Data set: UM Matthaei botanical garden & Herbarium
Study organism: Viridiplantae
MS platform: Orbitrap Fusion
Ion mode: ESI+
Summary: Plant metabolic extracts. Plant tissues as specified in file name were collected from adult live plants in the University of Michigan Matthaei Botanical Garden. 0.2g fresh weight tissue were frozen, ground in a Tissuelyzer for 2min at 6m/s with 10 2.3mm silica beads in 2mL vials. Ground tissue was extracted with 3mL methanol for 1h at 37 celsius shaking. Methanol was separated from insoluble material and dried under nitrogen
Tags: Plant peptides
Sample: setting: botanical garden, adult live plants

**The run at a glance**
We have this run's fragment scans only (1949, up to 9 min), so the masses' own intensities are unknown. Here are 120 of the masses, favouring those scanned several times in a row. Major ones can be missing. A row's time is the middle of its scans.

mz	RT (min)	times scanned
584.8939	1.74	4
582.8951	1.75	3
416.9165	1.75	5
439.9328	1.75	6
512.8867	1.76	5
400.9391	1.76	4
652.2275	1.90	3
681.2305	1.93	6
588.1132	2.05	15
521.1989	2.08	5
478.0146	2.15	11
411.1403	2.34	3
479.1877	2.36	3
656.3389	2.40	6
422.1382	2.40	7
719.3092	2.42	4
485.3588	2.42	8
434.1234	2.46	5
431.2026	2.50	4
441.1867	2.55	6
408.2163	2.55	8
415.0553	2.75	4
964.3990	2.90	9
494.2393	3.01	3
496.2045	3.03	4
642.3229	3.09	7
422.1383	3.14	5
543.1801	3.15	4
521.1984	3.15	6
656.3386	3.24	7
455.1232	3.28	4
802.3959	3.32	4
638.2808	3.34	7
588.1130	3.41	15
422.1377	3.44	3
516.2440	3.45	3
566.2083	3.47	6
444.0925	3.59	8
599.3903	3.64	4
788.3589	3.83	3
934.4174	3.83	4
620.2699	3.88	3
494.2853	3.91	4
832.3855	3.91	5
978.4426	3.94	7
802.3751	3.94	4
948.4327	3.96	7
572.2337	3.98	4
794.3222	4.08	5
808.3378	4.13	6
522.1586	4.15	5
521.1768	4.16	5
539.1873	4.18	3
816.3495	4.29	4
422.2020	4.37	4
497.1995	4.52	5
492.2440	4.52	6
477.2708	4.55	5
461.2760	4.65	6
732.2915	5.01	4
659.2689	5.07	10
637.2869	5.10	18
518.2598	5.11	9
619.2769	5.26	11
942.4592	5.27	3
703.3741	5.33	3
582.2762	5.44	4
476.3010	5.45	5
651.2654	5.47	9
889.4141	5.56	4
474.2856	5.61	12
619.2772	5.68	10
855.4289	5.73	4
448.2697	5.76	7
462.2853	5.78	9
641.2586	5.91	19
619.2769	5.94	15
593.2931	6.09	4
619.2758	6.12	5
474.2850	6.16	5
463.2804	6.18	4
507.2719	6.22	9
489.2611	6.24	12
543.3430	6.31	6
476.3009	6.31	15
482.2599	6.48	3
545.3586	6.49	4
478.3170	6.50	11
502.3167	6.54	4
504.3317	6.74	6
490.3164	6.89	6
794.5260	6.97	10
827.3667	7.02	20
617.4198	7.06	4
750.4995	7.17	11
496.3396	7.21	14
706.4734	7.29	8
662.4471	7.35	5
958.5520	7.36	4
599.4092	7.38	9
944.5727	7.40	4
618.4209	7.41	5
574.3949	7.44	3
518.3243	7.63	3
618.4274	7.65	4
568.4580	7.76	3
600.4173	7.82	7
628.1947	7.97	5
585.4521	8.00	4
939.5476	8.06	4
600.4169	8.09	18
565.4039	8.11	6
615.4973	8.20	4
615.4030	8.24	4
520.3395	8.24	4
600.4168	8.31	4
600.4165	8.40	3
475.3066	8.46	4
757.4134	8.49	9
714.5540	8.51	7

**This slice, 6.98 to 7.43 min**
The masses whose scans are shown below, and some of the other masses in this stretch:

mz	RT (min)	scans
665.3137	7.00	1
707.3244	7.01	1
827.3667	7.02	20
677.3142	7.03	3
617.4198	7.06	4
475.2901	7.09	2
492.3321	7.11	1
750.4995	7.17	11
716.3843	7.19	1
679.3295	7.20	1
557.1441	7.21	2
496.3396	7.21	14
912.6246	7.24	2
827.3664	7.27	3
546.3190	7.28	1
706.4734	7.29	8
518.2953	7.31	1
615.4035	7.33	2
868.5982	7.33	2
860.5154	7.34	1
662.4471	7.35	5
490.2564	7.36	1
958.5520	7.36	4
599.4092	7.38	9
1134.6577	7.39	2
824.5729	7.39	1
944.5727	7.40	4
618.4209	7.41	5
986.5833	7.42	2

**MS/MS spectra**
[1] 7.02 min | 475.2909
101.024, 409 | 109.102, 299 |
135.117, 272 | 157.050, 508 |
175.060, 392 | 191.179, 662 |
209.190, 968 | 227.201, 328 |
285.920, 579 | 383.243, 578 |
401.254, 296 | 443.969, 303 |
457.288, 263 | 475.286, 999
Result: Low-mass fragments fit 157.050 C7H9O4+, 135.117 C10H15+, 109.102 C8H13+, 101.024 C4H5O3+.

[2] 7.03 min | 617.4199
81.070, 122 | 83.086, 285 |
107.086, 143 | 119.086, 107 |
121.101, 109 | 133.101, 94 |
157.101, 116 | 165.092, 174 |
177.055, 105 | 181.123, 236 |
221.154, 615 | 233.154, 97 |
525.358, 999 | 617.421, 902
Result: C40H57O5+; most likely C40H56O5 as [M+H]+. No structure assigned. (p = 0.82).
Peak assignments:
- m/z 617.421 precursor
- m/z 525.358 C33H49O5+ (C7H8 lost)
- m/z 233.154 C15H21O2+
- m/z 221.154 C14H21O2+
- m/z 181.123 C11H17O2+
- m/z 177.055 C10H9O3+
- m/z 165.092 C10H13O2+
- m/z 157.101 C12H13+
- m/z 133.101 C10H13+
- m/z 121.101 C9H13+
- m/z 119.086 C9H11+
- m/z 107.086 C8H11+
- m/z 83.086 C6H11+
- m/z 81.070 C6H9+

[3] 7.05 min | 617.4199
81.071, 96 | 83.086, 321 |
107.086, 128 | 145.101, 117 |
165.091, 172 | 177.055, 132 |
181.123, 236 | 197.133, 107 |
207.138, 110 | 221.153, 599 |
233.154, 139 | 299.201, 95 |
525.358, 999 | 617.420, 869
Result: C40H57O5+; most likely C40H56O5 as [M+H]+. No structure assigned. (p = 0.81).
Peak assignments:
- m/z 617.420 precursor
- m/z 525.358 C33H49O5+ (C7H8 lost)
- m/z 299.201 C20H27O2+
- m/z 233.154 C15H21O2+
- m/z 221.153 C14H21O2+
- m/z 207.138 C13H19O2+
- m/z 197.133 C15H17+
- m/z 181.123 C11H17O2+
- m/z 177.055 C10H9O3+
- m/z 165.091 C10H13O2+
- m/z 145.101 C11H13+
- m/z 107.086 C8H11+
- m/z 83.086 C6H11+
- m/z 81.071 C6H9+

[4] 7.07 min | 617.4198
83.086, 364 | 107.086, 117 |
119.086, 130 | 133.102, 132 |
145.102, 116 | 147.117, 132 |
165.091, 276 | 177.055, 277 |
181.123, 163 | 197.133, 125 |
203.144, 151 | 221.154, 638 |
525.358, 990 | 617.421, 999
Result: C40H57O5+; most likely C40H56O5 as [M+H]+. No structure assigned. (p = 0.80). Class: Prenol lipids.
Peak assignments:
- m/z 617.421 precursor
- m/z 525.358 C33H49O5+ (C7H8 lost)
- m/z 221.154 C14H21O2+
- m/z 203.144 C14H19O+
- m/z 197.133 C15H17+
- m/z 181.123 C11H17O2+
- m/z 177.055 C10H9O3+
- m/z 165.091 C10H13O2+
- m/z 147.117 C11H15+
- m/z 145.102 C11H13+
- m/z 133.102 C10H13+
- m/z 119.086 C9H11+
- m/z 107.086 C8H11+
- m/z 83.086 C6H11+

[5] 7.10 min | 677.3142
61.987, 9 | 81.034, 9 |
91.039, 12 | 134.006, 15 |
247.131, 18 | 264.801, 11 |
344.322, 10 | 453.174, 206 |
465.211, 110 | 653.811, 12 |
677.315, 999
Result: Tentative composition C33H50NaO13+. (p = 0.52).
Candidates for C33H50O13 [M+Na]+, with the chance of each:
- COC(=O)C=C1CC2CC(C(C)O)OC(=O)CC(O)CC3CCCC(CC4CCOC(C=CC(C)(C)C(O)(O2)C1OC(C)=O)O4)O3, p=0.13
- something else, p=0.87
Peak assignments:
- m/z 677.315 precursor
- m/z 465.211 C22H34NaO9+
- m/z 453.174 C20H30NaO10+
- m/z 247.131 C13H20NaO3+
- m/z 91.039 C3H7O3+
- m/z 81.034 C5H5O+

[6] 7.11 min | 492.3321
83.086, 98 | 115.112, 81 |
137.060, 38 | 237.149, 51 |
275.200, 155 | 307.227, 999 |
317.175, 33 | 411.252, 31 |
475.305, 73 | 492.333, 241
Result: Tentative composition C28H46NO6+. (p = 0.89).
Peak assignments:
- m/z 492.333 precursor
- m/z 475.305 C28H43O6+ (NH3 lost)
- m/z 307.227 C19H31O3+ (C9H15NO3 lost)
- m/z 275.200 C18H27O2+
- m/z 237.149 C14H21O3+
- m/z 115.112 C7H15O+
- m/z 83.086 C6H11+

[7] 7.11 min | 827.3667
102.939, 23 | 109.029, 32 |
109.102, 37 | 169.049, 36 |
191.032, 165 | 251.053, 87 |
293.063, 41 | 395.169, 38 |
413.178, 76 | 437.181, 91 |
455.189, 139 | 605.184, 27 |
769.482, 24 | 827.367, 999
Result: C38H60NaO18+; most likely C38H60O18 as [M+Na]+. No structure assigned. (p = 0.86).
Peak assignments:
- m/z 827.367 precursor
- m/z 455.189 C20H32NaO10+
- m/z 437.181 C22H29O9+
- m/z 413.178 C18H30NaO9+
- m/z 395.169 C18H28NaO8+
- m/z 293.063 C12H14NaO7+
- m/z 251.053 C10H12NaO6+
- m/z 191.032 C8H8NaO4+
- m/z 169.049 C8H9O4+
- m/z 109.102 C8H13+
- m/z 109.029 C6H5O2+

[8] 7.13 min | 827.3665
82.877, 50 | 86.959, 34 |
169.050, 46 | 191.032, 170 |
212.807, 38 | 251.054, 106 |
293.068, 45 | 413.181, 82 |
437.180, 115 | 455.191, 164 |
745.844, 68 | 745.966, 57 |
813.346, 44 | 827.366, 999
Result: C38H60NaO18+; most likely C38H60O18 as [M+Na]+. No structure assigned. (p = 0.82).
Peak assignments:
- m/z 827.366 precursor
- m/z 455.191 C22H31O10+
- m/z 437.180 C22H29O9+
- m/z 413.181 C20H29O9+
- m/z 191.032 C8H8NaO4+
- m/z 169.050 C8H9O4+

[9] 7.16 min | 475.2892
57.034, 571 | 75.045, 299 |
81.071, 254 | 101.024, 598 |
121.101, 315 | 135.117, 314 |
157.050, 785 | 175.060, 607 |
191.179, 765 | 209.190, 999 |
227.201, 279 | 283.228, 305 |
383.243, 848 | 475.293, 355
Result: Tentative composition C24H43O9+. (p = 0.60).
Peak assignments:
- m/z 475.293 precursor
- m/z 383.243 C21H35O6+ (C3H8O3 lost)
- m/z 283.228 C17H31O3+ (C7H12O6 lost)
- m/z 227.201 C14H27O2+
- m/z 209.190 C14H25O+
- m/z 191.179 C14H23+
- m/z 175.060 C7H11O5+
- m/z 157.050 C7H9O4+
- m/z 135.117 C10H15+
- m/z 121.101 C9H13+
- m/z 101.024 C4H5O3+
- m/z 81.071 C6H9+
- m/z 75.045 C3H7O2+
- m/z 57.034 C3H5O+

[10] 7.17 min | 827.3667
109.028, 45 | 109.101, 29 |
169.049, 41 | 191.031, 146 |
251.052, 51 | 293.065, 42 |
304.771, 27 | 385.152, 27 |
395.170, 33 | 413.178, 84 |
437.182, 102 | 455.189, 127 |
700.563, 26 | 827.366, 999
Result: C38H60NaO18+; most likely C38H60O18 as [M+Na]+. No structure assigned. (p = 0.85).
Peak assignments:
- m/z 827.366 precursor
- m/z 455.189 C20H32NaO10+
- m/z 437.182 C22H29O9+
- m/z 413.178 C18H30NaO9+
- m/z 395.170 C20H27O8+
- m/z 293.065 C12H14NaO7+
- m/z 251.052 C10H12NaO6+
- m/z 191.031 C8H8NaO4+
- m/z 169.049 C8H9O4+
- m/z 109.101 C8H13+
- m/z 109.028 C6H5O2+

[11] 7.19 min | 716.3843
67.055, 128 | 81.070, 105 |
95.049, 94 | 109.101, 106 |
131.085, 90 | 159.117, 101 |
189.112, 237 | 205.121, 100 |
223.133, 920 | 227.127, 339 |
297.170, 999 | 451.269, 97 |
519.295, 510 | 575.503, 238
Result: Low-mass fragments fit 159.117 C12H15+, 131.085 C10H11+, 109.101 C8H13+, 95.049 C6H7O+, 81.070 C6H9+.

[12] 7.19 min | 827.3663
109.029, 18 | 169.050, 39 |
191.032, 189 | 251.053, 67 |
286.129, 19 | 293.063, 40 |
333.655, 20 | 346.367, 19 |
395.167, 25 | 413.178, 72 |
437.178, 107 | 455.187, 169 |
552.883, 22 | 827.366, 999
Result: C38H60NaO18+; most likely C38H60O18 as [M+Na]+. No structure assigned. (p = 0.85).
Peak assignments:
- m/z 827.366 precursor
- m/z 437.178 C20H30NaO9+
- m/z 413.178 C18H30NaO9+
- m/z 251.053 C10H12NaO6+
- m/z 191.032 C8H8NaO4+
- m/z 169.050 C8H9O4+
- m/z 109.029 C6H5O2+

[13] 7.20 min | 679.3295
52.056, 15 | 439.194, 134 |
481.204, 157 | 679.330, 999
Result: Tentative composition C33H52NaO13+. (p = 0.52).
Peak assignments:
- m/z 679.330 precursor
- m/z 481.204 C22H34NaO10+ (C11H18O3 lost)
- m/z 439.194 C20H32NaO9+

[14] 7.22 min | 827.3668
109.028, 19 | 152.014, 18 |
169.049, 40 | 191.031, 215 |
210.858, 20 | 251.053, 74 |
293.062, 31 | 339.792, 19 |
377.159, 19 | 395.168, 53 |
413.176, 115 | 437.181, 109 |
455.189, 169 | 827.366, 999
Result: C38H60NaO18+; most likely C38H60O18 as [M+Na]+. No structure assigned. (p = 0.85).
Peak assignments:
- m/z 827.366 precursor
- m/z 455.189 C20H32NaO10+
- m/z 437.181 C22H29O9+
- m/z 413.176 C27H25O4+
- m/z 395.168 C18H28NaO8+
- m/z 377.159 C20H25O7+
- m/z 251.053 C10H12NaO6+
- m/z 191.031 C8H8NaO4+
- m/z 169.049 C8H9O4+
- m/z 109.028 C6H5O2+

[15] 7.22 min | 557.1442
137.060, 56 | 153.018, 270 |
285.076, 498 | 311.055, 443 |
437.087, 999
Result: [M+H]+ of C31H24O10; a weak lead is COc1ccc(C2CC(=O)c3c(O)cc(O)cc3O2)cc1-c1c(O)cc(O)c2c1OC(c1ccc(O)cc1)CC2=O or something close to it. (p = 0.51).
Peak assignments:
- m/z 437.087 C23H17O9+ (C8H8O lost)
- m/z 311.055 C17H11O6+
- m/z 285.076 C16H13O5+
- m/z 153.018 C7H5O4+
- m/z 137.060 C8H9O2+

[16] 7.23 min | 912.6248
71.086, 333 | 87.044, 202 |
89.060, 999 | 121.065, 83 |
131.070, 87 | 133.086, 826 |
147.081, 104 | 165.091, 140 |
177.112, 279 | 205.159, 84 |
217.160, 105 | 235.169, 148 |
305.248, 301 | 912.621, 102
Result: Tentative composition C46H90NO16+. (p = 0.52).
Candidates for C46H86O16 [M+NH4]+, with the chance of each:
- CCCCCCCCCCc1ccc(OCCOCCOCCOCCOCCOCCOCCOCCOCCOCCOCCOCCOCCOCCOCCO)cc1 (in silico), p=0.13
- something else, p=0.87
Peak assignments:
- m/z 912.621 precursor
- m/z 305.248 C20H33O2+
- m/z 235.169 C15H23O2+
- m/z 217.160 C15H21O+
- m/z 205.159 C14H21O+
- m/z 177.112 C8H17O4+
- m/z 165.091 C10H13O2+
- m/z 147.081 C10H11O+
- m/z 133.086 C6H13O3+
- m/z 131.070 C6H11O3+
- m/z 121.065 C8H9O+
- m/z 89.060 C4H9O2+
- m/z 87.044 C4H7O2+
- m/z 71.086 C5H11+

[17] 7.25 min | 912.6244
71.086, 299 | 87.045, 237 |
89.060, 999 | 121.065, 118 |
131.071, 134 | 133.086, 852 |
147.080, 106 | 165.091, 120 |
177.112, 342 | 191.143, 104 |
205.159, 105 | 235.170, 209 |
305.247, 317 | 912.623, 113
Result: Tentative composition C46H90NO16+. (p = 0.52).
Candidates for C46H86O16 [M+NH4]+, with the chance of each:
- CCCCCCCCCCc1ccc(OCCOCCOCCOCCOCCOCCOCCOCCOCCOCCOCCOCCOCCOCCOCCO)cc1 (in silico), p=0.13
- something else, p=0.87
Peak assignments:
- m/z 912.623 precursor
- m/z 305.247 C20H33O2+
- m/z 235.170 C15H23O2+
- m/z 205.159 C14H21O+
- m/z 191.143 C13H19O+
- m/z 177.112 C8H17O4+
- m/z 165.091 C10H13O2+
- m/z 147.080 C10H11O+
- m/z 133.086 C6H13O3+
- m/z 131.071 C6H11O3+
- m/z 121.065 C8H9O+
- m/z 89.060 C4H9O2+
- m/z 87.045 C4H7O2+
- m/z 71.086 C5H11+

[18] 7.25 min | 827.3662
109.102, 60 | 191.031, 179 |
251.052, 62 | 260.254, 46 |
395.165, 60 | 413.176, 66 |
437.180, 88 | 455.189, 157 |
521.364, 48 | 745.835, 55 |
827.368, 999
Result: C38H60NaO18+; most likely C38H60O18 as [M+Na]+. No structure assigned. (p = 0.83).
Peak assignments:
- m/z 827.368 precursor
- m/z 521.364 C34H49O4+
- m/z 455.189 C20H32NaO10+
- m/z 437.180 C20H30NaO9+
- m/z 413.176 C27H25O4+
- m/z 395.165 C27H23O3+
- m/z 251.052 C10H12NaO6+
- m/z 191.031 C8H8NaO4+
- m/z 109.102 C8H13+

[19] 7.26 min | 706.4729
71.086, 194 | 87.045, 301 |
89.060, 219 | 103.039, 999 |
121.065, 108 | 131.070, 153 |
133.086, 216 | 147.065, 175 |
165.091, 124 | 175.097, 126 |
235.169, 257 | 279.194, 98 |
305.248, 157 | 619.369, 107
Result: C36H68NO12+; most likely C36H64O12 as [M+NH4]+. No structure assigned. (p = 1.00). Class: Benzene and substituted derivatives.
Candidates for C36H64O12 [M+NH4]+, with the chance of each:
- CCC(C)(C)c1ccc(OCCOCCOCCOCCOCCOCCOCCOCCOCCOCC(=O)O)c(C(C)(C)CC)c1 (in silico), p=0.21
- something else, p=0.79
Peak assignments:
- m/z 619.369 C31H55O12+ (C5H13N lost)
- m/z 305.248 C20H33O2+
- m/z 235.169 C15H23O2+
- m/z 175.097 C8H15O4+
- m/z 165.091 C10H13O2+
- m/z 147.065 C6H11O4+
- m/z 133.086 C6H13O3+
- m/z 131.070 C6H11O3+
- m/z 121.065 C8H9O+
- m/z 103.039 C4H7O3+
- m/z 89.060 C4H9O2+
- m/z 87.045 C4H7O2+
- m/z 71.086 C5H11+

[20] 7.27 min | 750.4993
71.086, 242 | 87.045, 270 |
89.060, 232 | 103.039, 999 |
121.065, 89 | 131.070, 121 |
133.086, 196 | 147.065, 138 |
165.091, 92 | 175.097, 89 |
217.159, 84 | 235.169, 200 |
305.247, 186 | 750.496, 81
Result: C38H72NO13+; most likely C38H68O13 as [M+NH4]+. No structure assigned. (p = 0.97). Class: Benzene and substituted derivatives.
Candidates for C38H68O13 [M+NH4]+, with the chance of each:
- CCC(C)(C)c1ccc(OCCOCCOCCOCCOCCOCCOCCOCCOCCOCCOCC(=O)O)c(C(C)(C)CC)c1 (in silico), p=0.15
- something else, p=0.85
Peak assignments:
- m/z 750.496 precursor
- m/z 305.247 C20H33O2+
- m/z 235.169 C15H23O2+
- m/z 217.159 C15H21O+
- m/z 175.097 C8H15O4+
- m/z 165.091 C10H13O2+
- m/z 147.065 C6H11O4+
- m/z 133.086 C6H13O3+
- m/z 131.070 C6H11O3+
- m/z 121.065 C8H9O+
- m/z 103.039 C4H7O3+
- m/z 89.060 C4H9O2+
- m/z 87.045 C4H7O2+
- m/z 71.086 C5H11+

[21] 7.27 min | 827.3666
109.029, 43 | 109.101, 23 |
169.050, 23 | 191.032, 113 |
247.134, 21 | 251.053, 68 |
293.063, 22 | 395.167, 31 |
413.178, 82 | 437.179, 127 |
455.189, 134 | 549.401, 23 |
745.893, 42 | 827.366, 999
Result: C38H60NaO18+; most likely C38H60O18 as [M+Na]+. No structure assigned. (p = 0.84).
Peak assignments:
- m/z 827.366 precursor
- m/z 455.189 C20H32NaO10+
- m/z 437.179 C20H30NaO9+
- m/z 413.178 C18H30NaO9+
- m/z 395.167 C18H28NaO8+
- m/z 251.053 C10H12NaO6+
- m/z 247.134 C15H19O3+
- m/z 191.032 C8H8NaO4+
- m/z 169.050 C8H9O4+
- m/z 109.101 C8H13+
- m/z 109.029 C6H5O2+

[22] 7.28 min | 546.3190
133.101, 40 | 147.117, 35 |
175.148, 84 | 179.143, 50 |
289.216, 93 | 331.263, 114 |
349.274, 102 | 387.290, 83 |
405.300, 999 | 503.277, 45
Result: The ion is C27H49NO8P+. (p = 0.99).
Peak assignments:
- m/z 503.277 C25H44O8P+ (C2H5N lost)
- m/z 405.300 C25H41O4+ (C2H8NO4P lost)
- m/z 387.290 C25H39O3+
- m/z 349.274 C22H37O3+ (C5H12NO5P lost)
- m/z 331.263 C22H35O2+
- m/z 289.216 C19H29O2+
- m/z 179.143 C12H19O+
- m/z 175.148 C13H19+

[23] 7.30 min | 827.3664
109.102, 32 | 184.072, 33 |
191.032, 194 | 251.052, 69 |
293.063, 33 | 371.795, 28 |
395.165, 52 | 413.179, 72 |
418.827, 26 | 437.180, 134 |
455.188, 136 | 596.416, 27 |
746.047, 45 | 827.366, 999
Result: C38H60NaO18+; most likely C38H60O18 as [M+Na]+. No structure assigned. (p = 0.83).
Peak assignments:
- m/z 827.366 precursor
- m/z 437.180 C20H30NaO9+
- m/z 413.179 C18H30NaO9+
- m/z 395.165 C27H23O3+
- m/z 293.063 C12H14NaO7+
- m/z 251.052 C10H12NaO6+
- m/z 191.032 C8H8NaO4+
- m/z 109.102 C8H13+

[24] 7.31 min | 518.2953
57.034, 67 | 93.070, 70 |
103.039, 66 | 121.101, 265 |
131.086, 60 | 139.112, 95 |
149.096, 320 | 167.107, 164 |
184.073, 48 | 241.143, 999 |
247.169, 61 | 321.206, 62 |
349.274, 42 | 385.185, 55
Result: Tentative composition C25H44NO10+. Another ion of the same compound would help confirm this. (p = 0.59).
Peak assignments:
- m/z 385.185 C19H29O8+ (C6H15NO2 lost)
- m/z 349.274 C22H37O3+ (C3H7NO7 lost)
- m/z 321.206 C19H29O4+ (C6H15NO6 lost)
- m/z 247.169 C16H23O2+
- m/z 241.143 C13H21O4+
- m/z 167.107 C10H15O2+
- m/z 149.096 C10H13O+
- m/z 139.112 C9H15O+
- m/z 131.086 C10H11+
- m/z 121.101 C9H13+
- m/z 103.039 C4H7O3+
- m/z 93.070 C7H9+
- m/z 57.034 C3H5O+

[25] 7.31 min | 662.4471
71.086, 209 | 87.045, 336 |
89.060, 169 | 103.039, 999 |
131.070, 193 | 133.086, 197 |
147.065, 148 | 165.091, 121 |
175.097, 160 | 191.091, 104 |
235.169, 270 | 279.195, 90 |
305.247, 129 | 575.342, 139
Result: C34H64NO11+; most likely C34H60O11 as [M+NH4]+. No structure assigned. (p = 0.99).
Candidates for C34H60O11 [M+NH4]+, with the chance of each:
- CCC(C)(C)c1ccc(OCCOCCOCCOCCOCCOCCOCCOCCOCC(=O)O)c(C(C)(C)CC)c1 (in silico), p=0.20
- something else, p=0.80
Peak assignments:
- m/z 575.342 C29H51O11+ (C5H13N lost)
- m/z 305.247 C20H33O2+
- m/z 279.195 C17H27O3+
- m/z 235.169 C15H23O2+
- m/z 191.091 C8H15O5+
- m/z 175.097 C8H15O4+
- m/z 165.091 C10H13O2+
- m/z 147.065 C6H11O4+
- m/z 133.086 C6H13O3+
- m/z 131.070 C6H11O3+
- m/z 103.039 C4H7O3+
- m/z 89.060 C4H9O2+
- m/z 87.045 C4H7O2+
- m/z 71.086 C5H11+

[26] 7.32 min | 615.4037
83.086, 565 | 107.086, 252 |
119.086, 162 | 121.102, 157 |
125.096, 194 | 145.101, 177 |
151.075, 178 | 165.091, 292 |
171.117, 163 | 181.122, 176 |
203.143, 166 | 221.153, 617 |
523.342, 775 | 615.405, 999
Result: Tentative composition C40H55O5+. (p = 0.67).
Peak assignments:
- m/z 615.405 precursor
- m/z 523.342 C33H47O5+ (C7H8 lost)
- m/z 221.153 C14H21O2+
- m/z 203.143 C14H19O+
- m/z 181.122 C11H17O2+
- m/z 171.117 C13H15+
- m/z 165.091 C10H13O2+
- m/z 151.075 C9H11O2+
- m/z 145.101 C11H13+
- m/z 125.096 C8H13O+
- m/z 121.102 C9H13+
- m/z 119.086 C9H11+
- m/z 107.086 C8H11+
- m/z 83.086 C6H11+

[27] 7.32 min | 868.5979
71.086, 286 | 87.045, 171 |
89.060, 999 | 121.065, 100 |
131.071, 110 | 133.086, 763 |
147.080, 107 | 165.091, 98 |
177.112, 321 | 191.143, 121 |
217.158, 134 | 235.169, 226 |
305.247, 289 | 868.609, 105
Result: Tentative composition C44H86NO15+. (p = 0.59).
Candidates for C44H82O15 [M+NH4]+, with the chance of each:
- CCCCCCCCCCc1ccc(OCCOCCOCCOCCOCCOCCOCCOCCOCCOCCOCCOCCOCCOCCO)cc1 (in silico), p=0.22
- something else, p=0.78
Peak assignments:
- m/z 868.609 precursor
- m/z 305.247 C20H33O2+
- m/z 235.169 C15H23O2+
- m/z 217.158 C15H21O+
- m/z 191.143 C13H19O+
- m/z 177.112 C8H17O4+
- m/z 165.091 C10H13O2+
- m/z 147.080 C10H11O+
- m/z 133.086 C6H13O3+
- m/z 131.071 C6H11O3+
- m/z 121.065 C8H9O+
- m/z 89.060 C4H9O2+
- m/z 87.045 C4H7O2+
- m/z 71.086 C5H11+

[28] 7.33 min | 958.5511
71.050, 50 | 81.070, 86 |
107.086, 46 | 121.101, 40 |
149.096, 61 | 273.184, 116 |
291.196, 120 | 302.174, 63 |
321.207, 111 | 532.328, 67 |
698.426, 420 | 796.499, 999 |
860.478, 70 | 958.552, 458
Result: Losses from the precursor: C6H10O5 to 796.499. Low-mass fragments fit 149.096 C10H13O+, 81.070 C6H9+.

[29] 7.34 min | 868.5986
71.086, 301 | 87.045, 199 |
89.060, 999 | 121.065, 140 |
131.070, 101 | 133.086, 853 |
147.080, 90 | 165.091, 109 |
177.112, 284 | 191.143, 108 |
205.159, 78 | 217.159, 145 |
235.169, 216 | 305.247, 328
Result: Tentative composition C44H86NO15+. (p = 0.59).
Candidates for C44H82O15 [M+NH4]+, with the chance of each:
- CCCCCCCCCCc1ccc(OCCOCCOCCOCCOCCOCCOCCOCCOCCOCCOCCOCCOCCOCCO)cc1 (in silico), p=0.22
- something else, p=0.78
Peak assignments:
- m/z 305.247 C20H33O2+
- m/z 235.169 C15H23O2+
- m/z 217.159 C15H21O+
- m/z 205.159 C14H21O+
- m/z 191.143 C13H19O+
- m/z 177.112 C8H17O4+
- m/z 165.091 C10H13O2+
- m/z 147.080 C10H11O+
- m/z 133.086 C6H13O3+
- m/z 131.070 C6H11O3+
- m/z 121.065 C8H9O+
- m/z 89.060 C4H9O2+
- m/z 87.045 C4H7O2+
- m/z 71.086 C5H11+

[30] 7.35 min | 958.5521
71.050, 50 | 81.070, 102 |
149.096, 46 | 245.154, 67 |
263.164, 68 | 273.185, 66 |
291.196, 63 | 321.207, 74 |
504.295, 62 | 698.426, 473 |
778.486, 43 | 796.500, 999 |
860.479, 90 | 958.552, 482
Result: Losses from the precursor: C6H10O5 to 796.500. Low-mass fragments fit 81.070 C6H9+.

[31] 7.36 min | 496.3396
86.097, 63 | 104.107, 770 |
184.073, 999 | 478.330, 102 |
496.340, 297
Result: [M+H]+ of LPC 16:0, C24H50NO7P (rule-based lipid annotation).
Peak assignments:
- m/z 496.340 precursor
- m/z 478.330 C24H49NO6P+ (H2O lost)
- m/z 184.073 C5H15NO4P+
- m/z 104.107 C5H14NO+
- m/z 86.097 C5H12N+

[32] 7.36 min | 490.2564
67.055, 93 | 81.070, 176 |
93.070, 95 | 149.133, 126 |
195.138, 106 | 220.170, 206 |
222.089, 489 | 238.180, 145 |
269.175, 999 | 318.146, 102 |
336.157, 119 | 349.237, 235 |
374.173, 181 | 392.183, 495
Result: Formula candidates: C23H41NO8P+ 0.90. If right, neutral C23H40NO8P, [M+H]+. Under C23H41NO8P+: assigned ions: 392.183 C17H31NO7P+, 374.173 C17H29NO6P+, 349.237 C21H33O4+, 336.157 C14H27NO6P+, 269.175 C15H25O4+, 238.180 C14H24NO2+, 222.089 C8H17NO4P+, 220.170 C14H22NO+, 195.138 C12H19O2+, 149.133 C11H17+, 93.070 C7H9+, 81.070 C6H9+, 67.055 C5H7+. Losses from the precursor: C2H8NO4P to 349.237.

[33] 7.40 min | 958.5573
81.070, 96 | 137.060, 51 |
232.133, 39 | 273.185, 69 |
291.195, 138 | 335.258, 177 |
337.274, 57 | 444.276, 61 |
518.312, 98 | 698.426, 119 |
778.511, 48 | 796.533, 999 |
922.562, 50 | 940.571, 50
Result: Low-mass fragments fit 137.060 C8H9O2+, 81.070 C6H9+.

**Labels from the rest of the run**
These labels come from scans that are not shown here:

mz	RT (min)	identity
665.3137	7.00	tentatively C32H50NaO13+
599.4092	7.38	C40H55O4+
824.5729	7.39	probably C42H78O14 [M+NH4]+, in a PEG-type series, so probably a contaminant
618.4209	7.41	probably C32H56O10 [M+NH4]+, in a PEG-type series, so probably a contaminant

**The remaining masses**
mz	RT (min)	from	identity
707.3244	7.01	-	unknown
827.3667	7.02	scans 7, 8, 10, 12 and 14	probably C38H60O18 [M+Na]+
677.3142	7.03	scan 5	tentatively C33H50NaO13+
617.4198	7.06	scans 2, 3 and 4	probably C40H56O5 [M+H]+
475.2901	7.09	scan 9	tentatively C24H43O9+
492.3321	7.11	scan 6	tentatively C28H46NO6+
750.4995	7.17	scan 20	probably C38H68O13 [M+NH4]+, in a PEG-type series, so probably a contaminant
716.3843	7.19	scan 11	unknown
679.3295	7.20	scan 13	tentatively C33H52NaO13+
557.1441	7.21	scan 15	tentatively COc1ccc(C2CC(=O)c3c(O)cc(O)cc3O2)cc1-c1c(O)cc(O)c2c1OC(c1ccc(O)cc1)CC2=O or an isomer, C31H24O10 [M+H]+
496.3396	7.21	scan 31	LPC 16:0, C24H50NO7P [M+H]+
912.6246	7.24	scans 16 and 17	tentatively C46H90NO16+, in a PEG-type series, so probably a contaminant
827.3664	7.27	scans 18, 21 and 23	probably C38H60O18 [M+Na]+
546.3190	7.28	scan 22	C27H49NO8P+
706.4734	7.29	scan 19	probably C36H64O12 [M+NH4]+, in a PEG-type series, so probably a contaminant
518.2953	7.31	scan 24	tentatively C25H44NO10+
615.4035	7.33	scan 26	tentatively C40H55O5+
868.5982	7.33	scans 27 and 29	tentatively C44H86NO15+, in a PEG-type series, so probably a contaminant
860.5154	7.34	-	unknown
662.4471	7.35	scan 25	probably C34H60O11 [M+NH4]+, in a PEG-type series, so probably a contaminant
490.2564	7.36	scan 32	unknown
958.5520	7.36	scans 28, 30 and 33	unknown
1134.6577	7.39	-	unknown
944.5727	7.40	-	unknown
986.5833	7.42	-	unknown